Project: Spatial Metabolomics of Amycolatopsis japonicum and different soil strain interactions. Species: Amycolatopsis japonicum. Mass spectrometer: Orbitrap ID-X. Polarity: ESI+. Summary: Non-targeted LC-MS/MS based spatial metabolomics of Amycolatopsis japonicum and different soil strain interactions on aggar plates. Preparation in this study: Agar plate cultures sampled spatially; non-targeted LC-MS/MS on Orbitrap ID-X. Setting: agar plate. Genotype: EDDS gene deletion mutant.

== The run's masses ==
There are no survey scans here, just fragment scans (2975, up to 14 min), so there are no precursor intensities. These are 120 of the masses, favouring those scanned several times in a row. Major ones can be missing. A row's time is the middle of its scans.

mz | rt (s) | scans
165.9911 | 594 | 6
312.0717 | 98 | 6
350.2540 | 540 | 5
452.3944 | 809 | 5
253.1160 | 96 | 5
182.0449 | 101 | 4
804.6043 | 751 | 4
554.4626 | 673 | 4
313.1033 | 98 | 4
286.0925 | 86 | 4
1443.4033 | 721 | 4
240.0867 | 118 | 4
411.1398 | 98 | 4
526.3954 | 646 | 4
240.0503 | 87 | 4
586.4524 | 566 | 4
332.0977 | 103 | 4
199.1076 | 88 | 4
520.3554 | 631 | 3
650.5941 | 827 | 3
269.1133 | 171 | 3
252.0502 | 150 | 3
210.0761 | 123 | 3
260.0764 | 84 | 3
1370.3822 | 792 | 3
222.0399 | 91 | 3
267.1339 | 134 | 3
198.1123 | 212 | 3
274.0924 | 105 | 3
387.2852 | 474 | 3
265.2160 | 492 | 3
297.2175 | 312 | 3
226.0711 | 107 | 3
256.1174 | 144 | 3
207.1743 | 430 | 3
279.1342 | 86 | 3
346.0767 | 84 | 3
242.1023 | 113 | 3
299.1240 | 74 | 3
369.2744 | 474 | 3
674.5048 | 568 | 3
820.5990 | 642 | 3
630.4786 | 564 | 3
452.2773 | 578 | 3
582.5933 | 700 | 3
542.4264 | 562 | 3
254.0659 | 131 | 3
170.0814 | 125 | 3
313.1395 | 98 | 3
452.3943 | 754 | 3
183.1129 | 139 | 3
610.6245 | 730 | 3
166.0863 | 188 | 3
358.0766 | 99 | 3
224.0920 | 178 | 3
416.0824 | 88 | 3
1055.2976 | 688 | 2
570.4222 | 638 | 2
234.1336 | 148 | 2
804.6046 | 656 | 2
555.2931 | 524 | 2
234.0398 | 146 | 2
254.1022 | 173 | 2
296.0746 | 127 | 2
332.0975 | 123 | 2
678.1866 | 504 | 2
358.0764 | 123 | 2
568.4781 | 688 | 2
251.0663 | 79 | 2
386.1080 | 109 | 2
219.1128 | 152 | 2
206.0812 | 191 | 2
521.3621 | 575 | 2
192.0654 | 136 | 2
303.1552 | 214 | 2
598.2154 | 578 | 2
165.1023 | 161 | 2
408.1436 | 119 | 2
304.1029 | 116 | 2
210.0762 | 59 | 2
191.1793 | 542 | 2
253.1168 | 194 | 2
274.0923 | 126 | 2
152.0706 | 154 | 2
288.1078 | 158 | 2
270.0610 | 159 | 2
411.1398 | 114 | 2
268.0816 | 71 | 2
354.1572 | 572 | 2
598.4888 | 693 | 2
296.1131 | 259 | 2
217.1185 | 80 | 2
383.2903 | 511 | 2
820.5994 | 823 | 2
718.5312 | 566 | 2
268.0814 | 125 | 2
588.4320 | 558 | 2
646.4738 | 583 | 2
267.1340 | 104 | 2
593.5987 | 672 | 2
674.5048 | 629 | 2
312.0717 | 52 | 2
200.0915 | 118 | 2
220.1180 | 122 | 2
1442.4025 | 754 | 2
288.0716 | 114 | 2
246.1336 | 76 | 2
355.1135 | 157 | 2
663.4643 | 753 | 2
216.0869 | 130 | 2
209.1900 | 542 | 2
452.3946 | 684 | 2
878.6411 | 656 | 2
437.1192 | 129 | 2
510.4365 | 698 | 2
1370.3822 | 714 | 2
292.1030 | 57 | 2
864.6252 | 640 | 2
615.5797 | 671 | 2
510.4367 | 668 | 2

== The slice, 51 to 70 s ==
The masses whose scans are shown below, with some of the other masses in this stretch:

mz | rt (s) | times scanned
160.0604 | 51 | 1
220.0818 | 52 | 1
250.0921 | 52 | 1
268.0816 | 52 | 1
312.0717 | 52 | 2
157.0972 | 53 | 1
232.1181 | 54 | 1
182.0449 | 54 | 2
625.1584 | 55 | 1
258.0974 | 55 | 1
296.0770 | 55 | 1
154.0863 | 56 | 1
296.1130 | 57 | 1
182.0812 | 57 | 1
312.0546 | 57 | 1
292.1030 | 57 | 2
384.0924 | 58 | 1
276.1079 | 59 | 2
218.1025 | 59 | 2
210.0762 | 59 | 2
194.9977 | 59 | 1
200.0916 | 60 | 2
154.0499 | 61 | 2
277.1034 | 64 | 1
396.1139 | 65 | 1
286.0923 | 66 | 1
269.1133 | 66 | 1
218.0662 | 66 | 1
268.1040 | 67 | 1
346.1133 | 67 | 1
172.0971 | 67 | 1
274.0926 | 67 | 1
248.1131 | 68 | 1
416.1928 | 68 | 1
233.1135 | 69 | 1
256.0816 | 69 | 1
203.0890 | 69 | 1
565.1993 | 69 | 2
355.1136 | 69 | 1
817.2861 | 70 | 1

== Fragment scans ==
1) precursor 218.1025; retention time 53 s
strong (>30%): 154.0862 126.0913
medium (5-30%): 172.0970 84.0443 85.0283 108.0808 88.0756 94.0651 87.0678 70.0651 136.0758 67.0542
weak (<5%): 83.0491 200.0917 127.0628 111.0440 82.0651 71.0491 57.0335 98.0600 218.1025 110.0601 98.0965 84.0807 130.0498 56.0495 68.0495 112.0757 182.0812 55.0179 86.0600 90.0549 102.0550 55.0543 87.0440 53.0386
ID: Level 3: related to the [M+H]+ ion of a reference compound, CC(NC(CCC(=O)O)C(=O)O)C(=O)O, with +CH2 -O (-1.9793 Da). 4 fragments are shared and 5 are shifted. So [M+H]+ of C9H15NO5. The scaffold is a hypothesis.
Assigned peaks:
- 82.0651: C5H8N+
- 83.0491: C5H7O+
- 84.0443: C4H6NO+
- 85.0283: C4H5O2+
- 88.0756: C4H10NO+
- 90.0549: C3H8NO2+
- 102.0550: C4H8NO2+
- 108.0808: C7H10N+
- 110.0601: C6H8NO+
- 126.0913: C7H12NO+ (C2H4O4 lost)
- 154.0862: C8H12NO2+ (CH2O2 + H2O lost)
- 172.0970: C8H14NO3+ (CH2O2 lost)
- 182.0812: C9H12NO3+ (2 H2O lost)
- 200.0917: C9H14NO4+ (H2O lost)
- 218.1025: C9H16NO5+ (precursor)

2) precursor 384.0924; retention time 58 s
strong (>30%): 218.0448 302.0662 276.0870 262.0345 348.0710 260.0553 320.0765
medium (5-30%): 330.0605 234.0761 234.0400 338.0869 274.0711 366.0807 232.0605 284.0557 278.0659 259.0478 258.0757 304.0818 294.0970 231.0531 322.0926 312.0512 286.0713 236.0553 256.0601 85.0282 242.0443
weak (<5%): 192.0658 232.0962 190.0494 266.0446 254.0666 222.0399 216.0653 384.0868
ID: C16H18NO10+; most likely C16H17NO10 as [M+H]+. No structure assigned. (p = 0.95).
Assigned peaks:
- 85.0282: C4H5O2+
- 190.0494: C10H8NO3+
- 192.0658: C10H10NO3+
- 216.0653: C12H10NO3+
- 218.0448: C11H8NO4+
- 222.0399: C10H8NO5+
- 231.0531: C12H9NO4+•
- 232.0605: C12H10NO4+
- 232.0962: C13H14NO3+
- 234.0400: C11H8NO5+
- 234.0761: C12H12NO4+
- 236.0553: C11H10NO5+
- 242.0443: C13H8NO4+
- 256.0601: C14H10NO4+
- 258.0757: C14H12NO4+
- 259.0478: C13H9NO5+•
- 260.0553: C13H10NO5+
- 262.0345: C12H8NO6+
- 266.0446: C15H8NO4+
- 274.0711: C14H12NO5+
- 276.0870: C14H14NO5+
- 278.0659: C13H12NO6+
- 284.0557: C15H10NO5+
- 286.0713: C15H12NO5+
- 294.0970: C14H16NO6+ (C2H2O4 lost)
- 302.0662: C15H12NO6+
- 304.0818: C15H14NO6+ (CH4O4 lost)
- 320.0765: C15H14NO7+ (CH2O2 + H2O lost)
- 322.0926: C15H16NO7+ (CH2O3 lost)
- 330.0605: C16H12NO7+ (3 H2O lost)
- 338.0869: C15H16NO8+ (CH2O2 lost)
- 348.0710: C16H14NO8+ (2 H2O lost)
- 366.0807: C16H16NO9+ (H2O lost)

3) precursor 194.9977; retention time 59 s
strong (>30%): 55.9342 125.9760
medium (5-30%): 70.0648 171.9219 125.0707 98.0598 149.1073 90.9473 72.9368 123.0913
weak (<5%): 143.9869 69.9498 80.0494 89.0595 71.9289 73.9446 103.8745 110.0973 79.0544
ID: Reads as inorganic or metal-containing ion. (p = 0.65)

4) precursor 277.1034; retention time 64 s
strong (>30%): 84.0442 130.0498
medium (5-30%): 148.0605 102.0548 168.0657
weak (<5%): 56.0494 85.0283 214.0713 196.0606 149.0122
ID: Neutral formula C10H16N2O7 ([M+H]+); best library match .gamma.-Glutamyl-L-glutamic Acid, SMILES NC(CCC(=O)NC(CCC(=O)O)C(=O)O)C(=O)O. (Carboxylic acids and derivatives).
Assigned peaks:
- 56.0494: C3H6N+
- 84.0442: C4H6NO+
- 85.0283: C4H5O2+
- 102.0548: C4H8NO2+ (*CCC(N)C(=O)O)
- 130.0498: C5H8NO3+ (*C(=O)CCC(N)C(=O)O)
- 148.0605: C5H10NO4+ (*NC(CCC(=O)O)C(=O)O)
- 168.0657: C8H10NO3+
- 196.0606: C9H10NO4+
- 214.0713: C9H12NO5+ (CH5NO2 lost)

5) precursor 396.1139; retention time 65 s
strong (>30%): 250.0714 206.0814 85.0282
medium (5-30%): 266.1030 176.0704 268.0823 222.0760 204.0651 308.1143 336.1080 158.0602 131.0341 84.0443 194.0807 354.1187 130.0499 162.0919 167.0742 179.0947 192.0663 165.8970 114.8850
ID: Low-mass fragments fit 130.0499 C5H8NO3+, 85.0282 C4H5O2+, 84.0443 C4H6NO+.

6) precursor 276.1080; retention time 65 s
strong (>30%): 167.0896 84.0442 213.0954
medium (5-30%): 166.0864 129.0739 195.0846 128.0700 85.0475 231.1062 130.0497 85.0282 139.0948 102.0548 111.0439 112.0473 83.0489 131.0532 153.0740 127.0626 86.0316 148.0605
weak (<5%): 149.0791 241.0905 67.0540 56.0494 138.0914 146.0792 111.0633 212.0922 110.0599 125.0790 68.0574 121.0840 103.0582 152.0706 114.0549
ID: C11H18NO7+; most likely C11H17NO7 as [M+H]+. No structure assigned.

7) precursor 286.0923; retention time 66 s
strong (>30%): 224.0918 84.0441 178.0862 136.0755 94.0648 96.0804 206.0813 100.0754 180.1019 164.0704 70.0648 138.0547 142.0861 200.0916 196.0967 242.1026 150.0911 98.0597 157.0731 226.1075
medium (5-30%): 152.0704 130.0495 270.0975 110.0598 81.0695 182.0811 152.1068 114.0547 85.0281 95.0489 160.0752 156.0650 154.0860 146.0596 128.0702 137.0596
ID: Best ion formula, uncertain: C12H16NO7+. (p = 0.81).
Assigned peaks:
- 70.0648: C4H8N+
- 81.0695: C6H9+
- 84.0441: C4H6NO+
- 85.0281: C4H5O2+
- 94.0648: C6H8N+
- 95.0489: C6H7O+
- 96.0804: C6H10N+
- 98.0597: C5H8NO+
- 100.0754: C5H10NO+
- 110.0598: C6H8NO+
- 114.0547: C5H8NO2+
- 128.0702: C6H10NO2+
- 130.0495: C5H8NO3+
- 136.0755: C8H10NO+
- 137.0596: C8H9O2+
- 138.0547: C7H8NO2+
- 142.0861: C7H12NO2+
- 146.0596: C9H8NO+
- 150.0911: C9H12NO+
- 152.0704: C8H10NO2+
- 152.1068: C9H14NO+
- 154.0860: C8H12NO2+
- 156.0650: C7H10NO3+
- 160.0752: C10H10NO+
- 164.0704: C9H10NO2+
- 178.0862: C10H12NO2+
- 180.1019: C10H14NO2+
- 182.0811: C9H12NO3+
- 196.0967: C10H14NO3+ (C2H2O4 lost)
- 200.0916: C9H14NO4+ (C3H2O3 lost)
- 206.0813: C11H12NO3+ (CH4O4 lost)
- 224.0918: C11H14NO4+ (CH2O3 lost)
- 242.1026: C11H16NO5+ (CO2 lost)

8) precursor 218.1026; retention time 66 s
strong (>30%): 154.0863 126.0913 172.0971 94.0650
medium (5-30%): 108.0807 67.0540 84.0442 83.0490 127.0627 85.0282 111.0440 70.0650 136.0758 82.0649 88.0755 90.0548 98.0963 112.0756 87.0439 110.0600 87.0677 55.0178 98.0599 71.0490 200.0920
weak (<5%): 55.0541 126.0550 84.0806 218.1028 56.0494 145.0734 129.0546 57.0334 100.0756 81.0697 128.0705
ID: C9H16NO5+; most likely C9H15NO5 as [M+H]+. No structure assigned. (p = 0.92). Likely class: Carboxylic acids and derivatives.
Chance of each structure for C9H15NO5 [M+H]+:
- CC(=O)C(C)NC(CCC(=O)O)C(=O)O (in silico), p=0.18
- not listed, p=0.82
Assigned peaks:
- 55.0178: C3H3O+
- 55.0541: C4H7+
- 67.0540: C5H7+
- 70.0650: C4H8N+
- 71.0490: C4H7O+
- 82.0649: C5H8N+
- 83.0490: C5H7O+
- 84.0442: C4H6NO+
- 85.0282: C4H5O2+
- 87.0439: C4H7O2+
- 88.0755: C4H10NO+
- 90.0548: C3H8NO2+
- 94.0650: C6H8N+
- 98.0599: C5H8NO+
- 98.0963: C6H12N+
- 108.0807: C7H10N+
- 110.0600: C6H8NO+
- 111.0440: C6H7O2+
- 112.0756: C6H10NO+
- 126.0913: C7H12NO+ (C2H4O4 lost)
- 136.0758: C8H10NO+
- 154.0863: C8H12NO2+ (CH2O2 + H2O lost)
- 172.0971: C8H14NO3+ (CH2O2 lost)
- 200.0920: C9H14NO4+ (H2O lost)
- 218.1028: C9H16NO5+ (precursor)

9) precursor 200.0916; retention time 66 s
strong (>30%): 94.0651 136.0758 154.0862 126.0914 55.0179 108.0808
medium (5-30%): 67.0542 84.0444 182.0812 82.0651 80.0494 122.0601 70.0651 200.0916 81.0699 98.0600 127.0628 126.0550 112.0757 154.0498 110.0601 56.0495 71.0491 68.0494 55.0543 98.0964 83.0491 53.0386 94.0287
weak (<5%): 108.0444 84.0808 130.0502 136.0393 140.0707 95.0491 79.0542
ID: This mass peaks at the same time as that of scan 1, and the two masses fit one molecule, C9H15NO5, as [M+H]+ there and [M+H-H2O]+ here. The ion is then C9H14NO4+.
Assigned peaks:
- 53.0386: C4H5+
- 55.0179: C3H3O+
- 55.0543: C4H7+
- 56.0495: C3H6N+
- 67.0542: C5H7+
- 68.0494: C4H6N+
- 70.0651: C4H8N+
- 71.0491: C4H7O+
- 80.0494: C5H6N+
- 81.0699: C6H9+
- 82.0651: C5H8N+
- 83.0491: C5H7O+
- 84.0444: C4H6NO+
- 84.0808: C5H10N+
- 94.0287: C5H4NO+
- 94.0651: C6H8N+
- 98.0600: C5H8NO+
- 98.0964: C6H12N+
- 108.0444: C6H6NO+ (C3H8O3 lost)
- 108.0808: C7H10N+ (C2H4O4 lost)
- 110.0601: C6H8NO+ (C3H6O3 lost)
- 112.0757: C6H10NO+ (C3H4O3 lost)
- 122.0601: C7H8NO+ (C2H6O3 lost)
- 126.0550: C6H8NO2+ (C3H6O2 lost)
- 126.0914: C7H12NO+ (C2H2O3 lost)
- 130.0502: C5H8NO3+ (C4H6O lost)
- 136.0758: C8H10NO+ (CH2O2 + H2O lost)
- 154.0498: C7H8NO3+ (C2H6O lost)
- 154.0862: C8H12NO2+ (CH2O2 lost)
- 182.0812: C9H12NO3+ (H2O lost)
- 200.0916: C9H14NO4+ (precursor)

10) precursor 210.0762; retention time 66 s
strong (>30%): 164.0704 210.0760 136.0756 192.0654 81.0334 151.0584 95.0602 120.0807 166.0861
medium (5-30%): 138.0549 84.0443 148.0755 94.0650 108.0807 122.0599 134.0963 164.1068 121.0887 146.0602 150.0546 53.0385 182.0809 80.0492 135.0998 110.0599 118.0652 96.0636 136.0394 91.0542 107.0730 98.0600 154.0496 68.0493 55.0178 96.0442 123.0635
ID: Ion formula C10H12NO4+; adduct and structure open. (p = 1.00).
Assigned peaks:
- 53.0385: C4H5+
- 55.0178: C3H3O+
- 68.0493: C4H6N+
- 80.0492: C5H6N+
- 81.0334: C5H5O+
- 84.0443: C4H6NO+
- 91.0542: C7H7+
- 94.0650: C6H8N+
- 96.0442: C5H6NO+
- 98.0600: C5H8NO+
- 107.0730: C7H9N+•
- 108.0807: C7H10N+
- 110.0599: C6H8NO+
- 118.0652: C8H8N+ (C2H4O4 lost)
- 120.0807: C8H10N+ (C2H2O4 lost)
- 121.0887: C8H11N+•
- 122.0599: C7H8NO+ (C3H4O3 lost)
- 136.0394: C7H6NO2+ (C3H6O2 lost)
- 136.0756: C8H10NO+ (C2H2O3 lost)
- 138.0549: C7H8NO2+ (C3H4O2 lost)
- 146.0602: C9H8NO+ (CH2O2 + H2O lost)
- 148.0755: C9H10NO+ (CH2O3 lost)
- 150.0546: C8H8NO2+ (C2H4O2 lost)
- 154.0496: C7H8NO3+ (C3H4O lost)
- 164.0704: C9H10NO2+ (CH2O2 lost)
- 166.0861: C9H12NO2+ (CO2 lost)
- 182.0809: C9H12NO3+ (CO lost)
- 192.0654: C10H10NO3+ (H2O lost)
- 210.0760: C10H12NO4+ (precursor)

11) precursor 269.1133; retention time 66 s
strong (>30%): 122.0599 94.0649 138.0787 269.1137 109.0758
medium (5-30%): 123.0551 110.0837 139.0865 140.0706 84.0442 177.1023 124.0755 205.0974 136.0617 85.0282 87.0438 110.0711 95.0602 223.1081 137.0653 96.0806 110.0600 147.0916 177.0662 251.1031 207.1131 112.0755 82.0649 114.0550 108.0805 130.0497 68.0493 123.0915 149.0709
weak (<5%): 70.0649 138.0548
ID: C12H17N2O5+; most likely C12H16N2O5 as [M+H]+. No structure assigned. (p = 0.84). Likely class: Carboxylic acids and derivatives.
Assigned peaks:
- 68.0493: C4H6N+
- 70.0649: C4H8N+
- 82.0649: C5H8N+
- 84.0442: C4H6NO+
- 85.0282: C4H5O2+
- 87.0438: C4H7O2+
- 94.0649: C6H8N+
- 95.0602: C5H7N2+
- 96.0806: C6H10N+
- 108.0805: C7H10N+
- 109.0758: C6H9N2+
- 110.0600: C6H8NO+
- 112.0755: C6H10NO+
- 114.0550: C5H8NO2+
- 122.0599: C7H8NO+
- 123.0551: C6H7N2O+
- 123.0915: C7H11N2+
- 124.0755: C7H10NO+
- 130.0497: C5H8NO3+
- 138.0548: C7H8NO2+
- 138.0787: C7H10N2O+•
- 139.0865: C7H11N2O+
- 140.0706: C7H10NO2+
- 147.0916: C9H11N2+
- 149.0709: C8H9N2O+
- 177.0662: C9H9N2O2+ (C3H8O3 lost)
- 177.1023: C10H13N2O+ (C2H4O4 lost)
- 205.0974: C11H13N2O2+ (CH2O2 + H2O lost)
- 207.1131: C11H15N2O2+ (CH2O3 lost)
- 223.1081: C11H15N2O3+ (CH2O2 lost)
- 251.1031: C12H15N2O4+ (H2O lost)
- 269.1137: C12H17N2O5+ (precursor)

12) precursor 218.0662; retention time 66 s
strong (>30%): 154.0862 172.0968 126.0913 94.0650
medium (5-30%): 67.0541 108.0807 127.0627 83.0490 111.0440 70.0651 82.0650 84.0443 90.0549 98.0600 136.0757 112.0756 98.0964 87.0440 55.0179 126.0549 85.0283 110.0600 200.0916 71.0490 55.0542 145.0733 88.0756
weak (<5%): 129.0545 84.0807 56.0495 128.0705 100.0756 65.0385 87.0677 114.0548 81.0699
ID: Best ion formula, uncertain: C8H12NO6+. (p = 0.67).
Chance of each structure for C8H11NO6 [M+H]+:
- NC(CC1(C(=O)O)CCC(=O)O1)C(=O)O, p=0.15
- 4-aminocyclopentane-1,2,4-tricarboxylic acid, NC1(C(=O)O)CC(C(=O)O)C(C(=O)O)C1, p=0.03
- not listed, p=0.82
Assigned peaks:
- 55.0179: C3H3O+
- 55.0542: C4H7+
- 56.0495: C3H6N+
- 67.0541: C5H7+
- 70.0651: C4H8N+
- 71.0490: C4H7O+
- 82.0650: C5H8N+
- 83.0490: C5H7O+
- 84.0443: C4H6NO+
- 84.0807: C5H10N+
- 85.0283: C4H5O2+
- 87.0440: C4H7O2+
- 88.0756: C4H10NO+
- 90.0549: C3H8NO2+
- 94.0650: C6H8N+
- 98.0600: C5H8NO+
- 100.0756: C5H10NO+
- 110.0600: C6H8NO+
- 111.0440: C6H7O2+
- 112.0756: C6H10NO+
- 126.0549: C6H8NO2+ (C2H4O4 lost)
- 128.0705: C6H10NO2+ (C2H2O4 lost)
- 129.0545: C6H9O3+ (C2H3NO3 lost)

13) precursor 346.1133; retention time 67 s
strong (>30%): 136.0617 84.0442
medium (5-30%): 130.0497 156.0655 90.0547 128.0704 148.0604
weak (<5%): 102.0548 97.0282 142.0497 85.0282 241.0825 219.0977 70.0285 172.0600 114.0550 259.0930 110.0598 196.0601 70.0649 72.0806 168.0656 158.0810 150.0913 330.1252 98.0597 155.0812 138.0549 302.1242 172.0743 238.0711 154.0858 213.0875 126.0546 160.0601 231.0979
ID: Low-mass fragments fit 156.0655 C7H10NO3+, 148.0604 C5H10NO4+, 136.0617 C5H6N5+, 130.0497 C5H8NO3+, 128.0704 C6H10NO2+, 90.0547 C3H8NO2+, 84.0442 C4H6NO+.

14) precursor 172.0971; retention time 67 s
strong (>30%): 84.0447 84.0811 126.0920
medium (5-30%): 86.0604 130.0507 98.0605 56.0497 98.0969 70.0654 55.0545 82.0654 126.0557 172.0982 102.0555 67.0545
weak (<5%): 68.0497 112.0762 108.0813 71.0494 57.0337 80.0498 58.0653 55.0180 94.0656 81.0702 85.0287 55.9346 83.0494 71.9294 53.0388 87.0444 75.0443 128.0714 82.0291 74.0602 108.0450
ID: Ion formula C8H14NO3+; adduct and structure open. May be an in-source fragment. (p = 1.00).
Assigned peaks:
- 55.0545: C4H7+
- 56.0497: C3H6N+
- 67.0545: C5H7+
- 68.0497: C4H6N+
- 70.0654: C4H8N+
- 82.0654: C5H8N+ (C3H6O3 lost)
- 84.0447: C4H6NO+ (C4H8O2 lost)
- 84.0811: C5H10N+ (C3H4O3 lost)
- 86.0604: C4H8NO+ (C4H6O2 lost)
- 98.0605: C5H8NO+ (C3H6O2 lost)
- 98.0969: C6H12N+ (C2H2O3 lost)
- 102.0555: C4H8NO2+ (C4H6O lost)
- 108.0813: C7H10N+ (CH2O2 + H2O lost)
- 112.0762: C6H10NO+ (C2H4O2 lost)
- 126.0557: C6H8NO2+ (C2H6O lost)
- 126.0920: C7H12NO+ (CH2O2 lost)
- 172.0982: C8H14NO3+ (precursor)

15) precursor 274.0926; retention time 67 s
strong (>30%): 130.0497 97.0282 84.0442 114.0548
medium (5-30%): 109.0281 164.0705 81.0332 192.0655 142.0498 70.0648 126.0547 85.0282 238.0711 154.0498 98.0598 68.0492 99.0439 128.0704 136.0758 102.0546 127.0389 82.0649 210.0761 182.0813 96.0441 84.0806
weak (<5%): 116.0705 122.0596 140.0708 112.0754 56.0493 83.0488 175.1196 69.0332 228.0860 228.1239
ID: Ion formula C11H16NO7+; adduct and structure open. (p = 0.96). Likely class: Carboxylic acids and derivatives.
Chance of each structure for C11H17NO8 [M+H-H2O]+:
- O=C(O)C1CCC(=O)N1CC1(O)OCC(O)C(O)C1O, p=0.08
- N-Fructosyl pyroglutamate, O=C(O)C1CCC(=O)N1CC1(O)OC(CO)C(O)C1O, p=0.04
- not listed, p=0.88
Assigned peaks:
- 56.0493: C3H6N+
- 68.0492: C4H6N+
- 69.0332: C4H5O+
- 70.0648: C4H8N+
- 81.0332: C5H5O+
- 82.0649: C5H8N+
- 83.0488: C5H7O+
- 84.0442: C4H6NO+
- 84.0806: C5H10N+
- 85.0282: C4H5O2+
- 96.0441: C5H6NO+
- 97.0282: C5H5O2+
- 98.0598: C5H8NO+
- 99.0439: C5H7O2+
- 102.0546: C4H8NO2+
- 109.0281: C6H5O2+
- 112.0754: C6H10NO+
- 114.0548: C5H8NO2+
- 116.0705: C5H10NO2+
- 122.0596: C7H8NO+
- 126.0547: C6H8NO2+
- 127.0389: C6H7O3+
- 128.0704: C6H10NO2+
- 130.0497: C5H8NO3+
- 136.0758: C8H10NO+
- 140.0708: C7H10NO2+
- 142.0498: C6H8NO3+
- 154.0498: C7H8NO3+
- 164.0705: C9H10NO2+
- 182.0813: C9H12NO3+ (C2H4O4 lost)
- 192.0655: C10H10NO3+
- 210.0761: C10H12NO4+ (CH2O2 + H2O lost)
- 228.0860: C10H14NO5+ (CH2O2 lost)
- 238.0711: C11H12NO5+ (2 H2O lost)

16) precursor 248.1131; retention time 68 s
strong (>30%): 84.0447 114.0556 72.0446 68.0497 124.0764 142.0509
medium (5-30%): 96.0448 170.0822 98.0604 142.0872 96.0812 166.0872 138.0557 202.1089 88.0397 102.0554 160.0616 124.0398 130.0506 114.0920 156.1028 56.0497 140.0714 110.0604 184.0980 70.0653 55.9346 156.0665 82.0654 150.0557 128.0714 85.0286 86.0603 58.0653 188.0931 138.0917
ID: Ion formula C10H18NO6+; adduct and structure open. (p = 0.97).
Assigned peaks:
- 56.0497: C3H6N+
- 58.0653: C3H8N+
- 68.0497: C4H6N+
- 70.0653: C4H8N+
- 72.0446: C3H6NO+
- 82.0654: C5H8N+
- 84.0447: C4H6NO+
- 85.0286: C4H5O2+
- 86.0603: C4H8NO+
- 88.0397: C3H6NO2+
- 96.0448: C5H6NO+
- 96.0812: C6H10N+
- 98.0604: C5H8NO+
- 102.0554: C4H8NO2+
- 110.0604: C6H8NO+
- 114.0556: C5H8NO2+
- 114.0920: C6H12NO+
- 124.0398: C6H6NO2+
- 124.0764: C7H10NO+
- 130.0506: C5H8NO3+
- 138.0917: C8H12NO+
- 140.0714: C7H10NO2+
- 150.0557: C8H8NO2+

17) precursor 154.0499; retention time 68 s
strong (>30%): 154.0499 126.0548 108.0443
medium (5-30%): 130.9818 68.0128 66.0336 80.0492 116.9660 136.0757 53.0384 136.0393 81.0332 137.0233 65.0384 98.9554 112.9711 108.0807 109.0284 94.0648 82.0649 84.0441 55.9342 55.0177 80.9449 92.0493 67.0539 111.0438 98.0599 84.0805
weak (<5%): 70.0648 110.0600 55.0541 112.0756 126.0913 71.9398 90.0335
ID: C7H8NO3+; most likely C7H7NO3 as [M+H]+. No structure assigned. (p = 0.85).
Chance of each structure for C7H7NO3 [M+H]+:
- 3-amino-5-hydroxybenzoic acid, Nc1cc(O)cc(C(=O)O)c1, p=0.08
- Maleimycin, O=C1N=C(O)C2=C1C(O)CC2, p=0.05
- not listed, p=0.87
Assigned peaks:
- 53.0384: C4H5+
- 55.0177: C3H3O+ (C4H5NO2 lost)
- 55.0541: C4H7+ (C3HNO3 lost)
- 65.0384: C5H5+ (C2H3NO3 lost)
- 66.0336: C4H4N+ (C3H4O3 lost)
- 67.0539: C5H7+ (C2HNO3 lost)
- 68.0128: C3H2NO+ (C4H6O2 lost)
- 70.0648: C4H8N+ (C3O3 lost)
- 80.0492: C5H6N+ (C2H2O3 lost)
- 81.0332: C5H5O+ (C2H3NO2 lost)
- 82.0649: C5H8N+ (C2O3 lost)
- 84.0441: C4H6NO+ (C3H2O2 lost)
- 90.0335: C6H4N+ (CH2O2 + H2O lost)
- 92.0493: C6H6N+ (CH2O3 lost)
- 98.0599: C5H8NO+ (C2O2 lost)
- 108.0443: C6H6NO+ (CH2O2 lost)
- 109.0284: C6H5O2+ (CH3NO lost)
- 110.0600: C6H8NO+ (CO2 lost)
- 111.0438: C6H7O2+ (HNCO lost)
- 126.0548: C6H8NO2+ (CO lost)
- 136.0393: C7H6NO2+ (H2O lost)
- 137.0233: C7H5O3+ (NH3 lost)
- 154.0499: C7H8NO3+ (precursor)

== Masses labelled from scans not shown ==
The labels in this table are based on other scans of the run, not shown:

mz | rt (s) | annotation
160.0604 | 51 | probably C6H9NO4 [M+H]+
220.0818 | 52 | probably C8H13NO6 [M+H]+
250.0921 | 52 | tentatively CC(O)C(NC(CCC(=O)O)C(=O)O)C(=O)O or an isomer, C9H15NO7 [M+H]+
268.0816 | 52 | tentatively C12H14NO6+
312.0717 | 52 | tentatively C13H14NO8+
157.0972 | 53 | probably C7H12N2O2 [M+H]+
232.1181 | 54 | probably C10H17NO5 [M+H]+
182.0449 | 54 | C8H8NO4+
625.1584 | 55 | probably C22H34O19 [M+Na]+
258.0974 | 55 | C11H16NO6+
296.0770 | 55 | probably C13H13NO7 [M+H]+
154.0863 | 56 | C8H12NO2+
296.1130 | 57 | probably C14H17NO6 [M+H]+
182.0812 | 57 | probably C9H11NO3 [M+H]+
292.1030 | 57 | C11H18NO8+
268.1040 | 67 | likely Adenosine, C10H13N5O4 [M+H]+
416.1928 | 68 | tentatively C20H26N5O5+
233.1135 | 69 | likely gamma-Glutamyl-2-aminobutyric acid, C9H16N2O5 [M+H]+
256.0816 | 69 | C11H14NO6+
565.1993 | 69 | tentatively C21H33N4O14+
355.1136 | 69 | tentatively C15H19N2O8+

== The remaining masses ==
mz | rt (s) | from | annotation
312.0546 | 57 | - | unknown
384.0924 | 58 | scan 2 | probably C16H17NO10 [M+H]+
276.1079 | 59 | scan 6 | probably C11H17NO7 [M+H]+
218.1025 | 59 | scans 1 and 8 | probably C9H15NO5 [M+H]+
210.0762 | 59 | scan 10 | C10H12NO4+
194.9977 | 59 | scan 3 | probably an inorganic or metal-containing ion
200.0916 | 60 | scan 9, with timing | probably [M+H-H2O]+ of the molecule that gives 218.1025 (C9H15NO5)
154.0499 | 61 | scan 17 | probably C7H7NO3 [M+H]+
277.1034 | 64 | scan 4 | putatively .gamma.-Glutamyl-L-glutamic Acid, C10H16N2O7 [M+H]+
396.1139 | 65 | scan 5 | unknown
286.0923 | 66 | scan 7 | tentatively C12H16NO7+
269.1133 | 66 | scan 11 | probably C12H16N2O5 [M+H]+
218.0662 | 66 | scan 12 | tentatively C8H12NO6+
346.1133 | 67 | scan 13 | unknown
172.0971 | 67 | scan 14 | C8H14NO3+
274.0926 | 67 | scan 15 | C11H16NO7+
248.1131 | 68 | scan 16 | C10H18NO6+
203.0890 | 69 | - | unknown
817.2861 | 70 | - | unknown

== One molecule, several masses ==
- At 59 s, 2 masses probably come from one molecule, C9H15NO5: 218.1025 [M+H]+ and 200.0916 [M+H-H2O]+.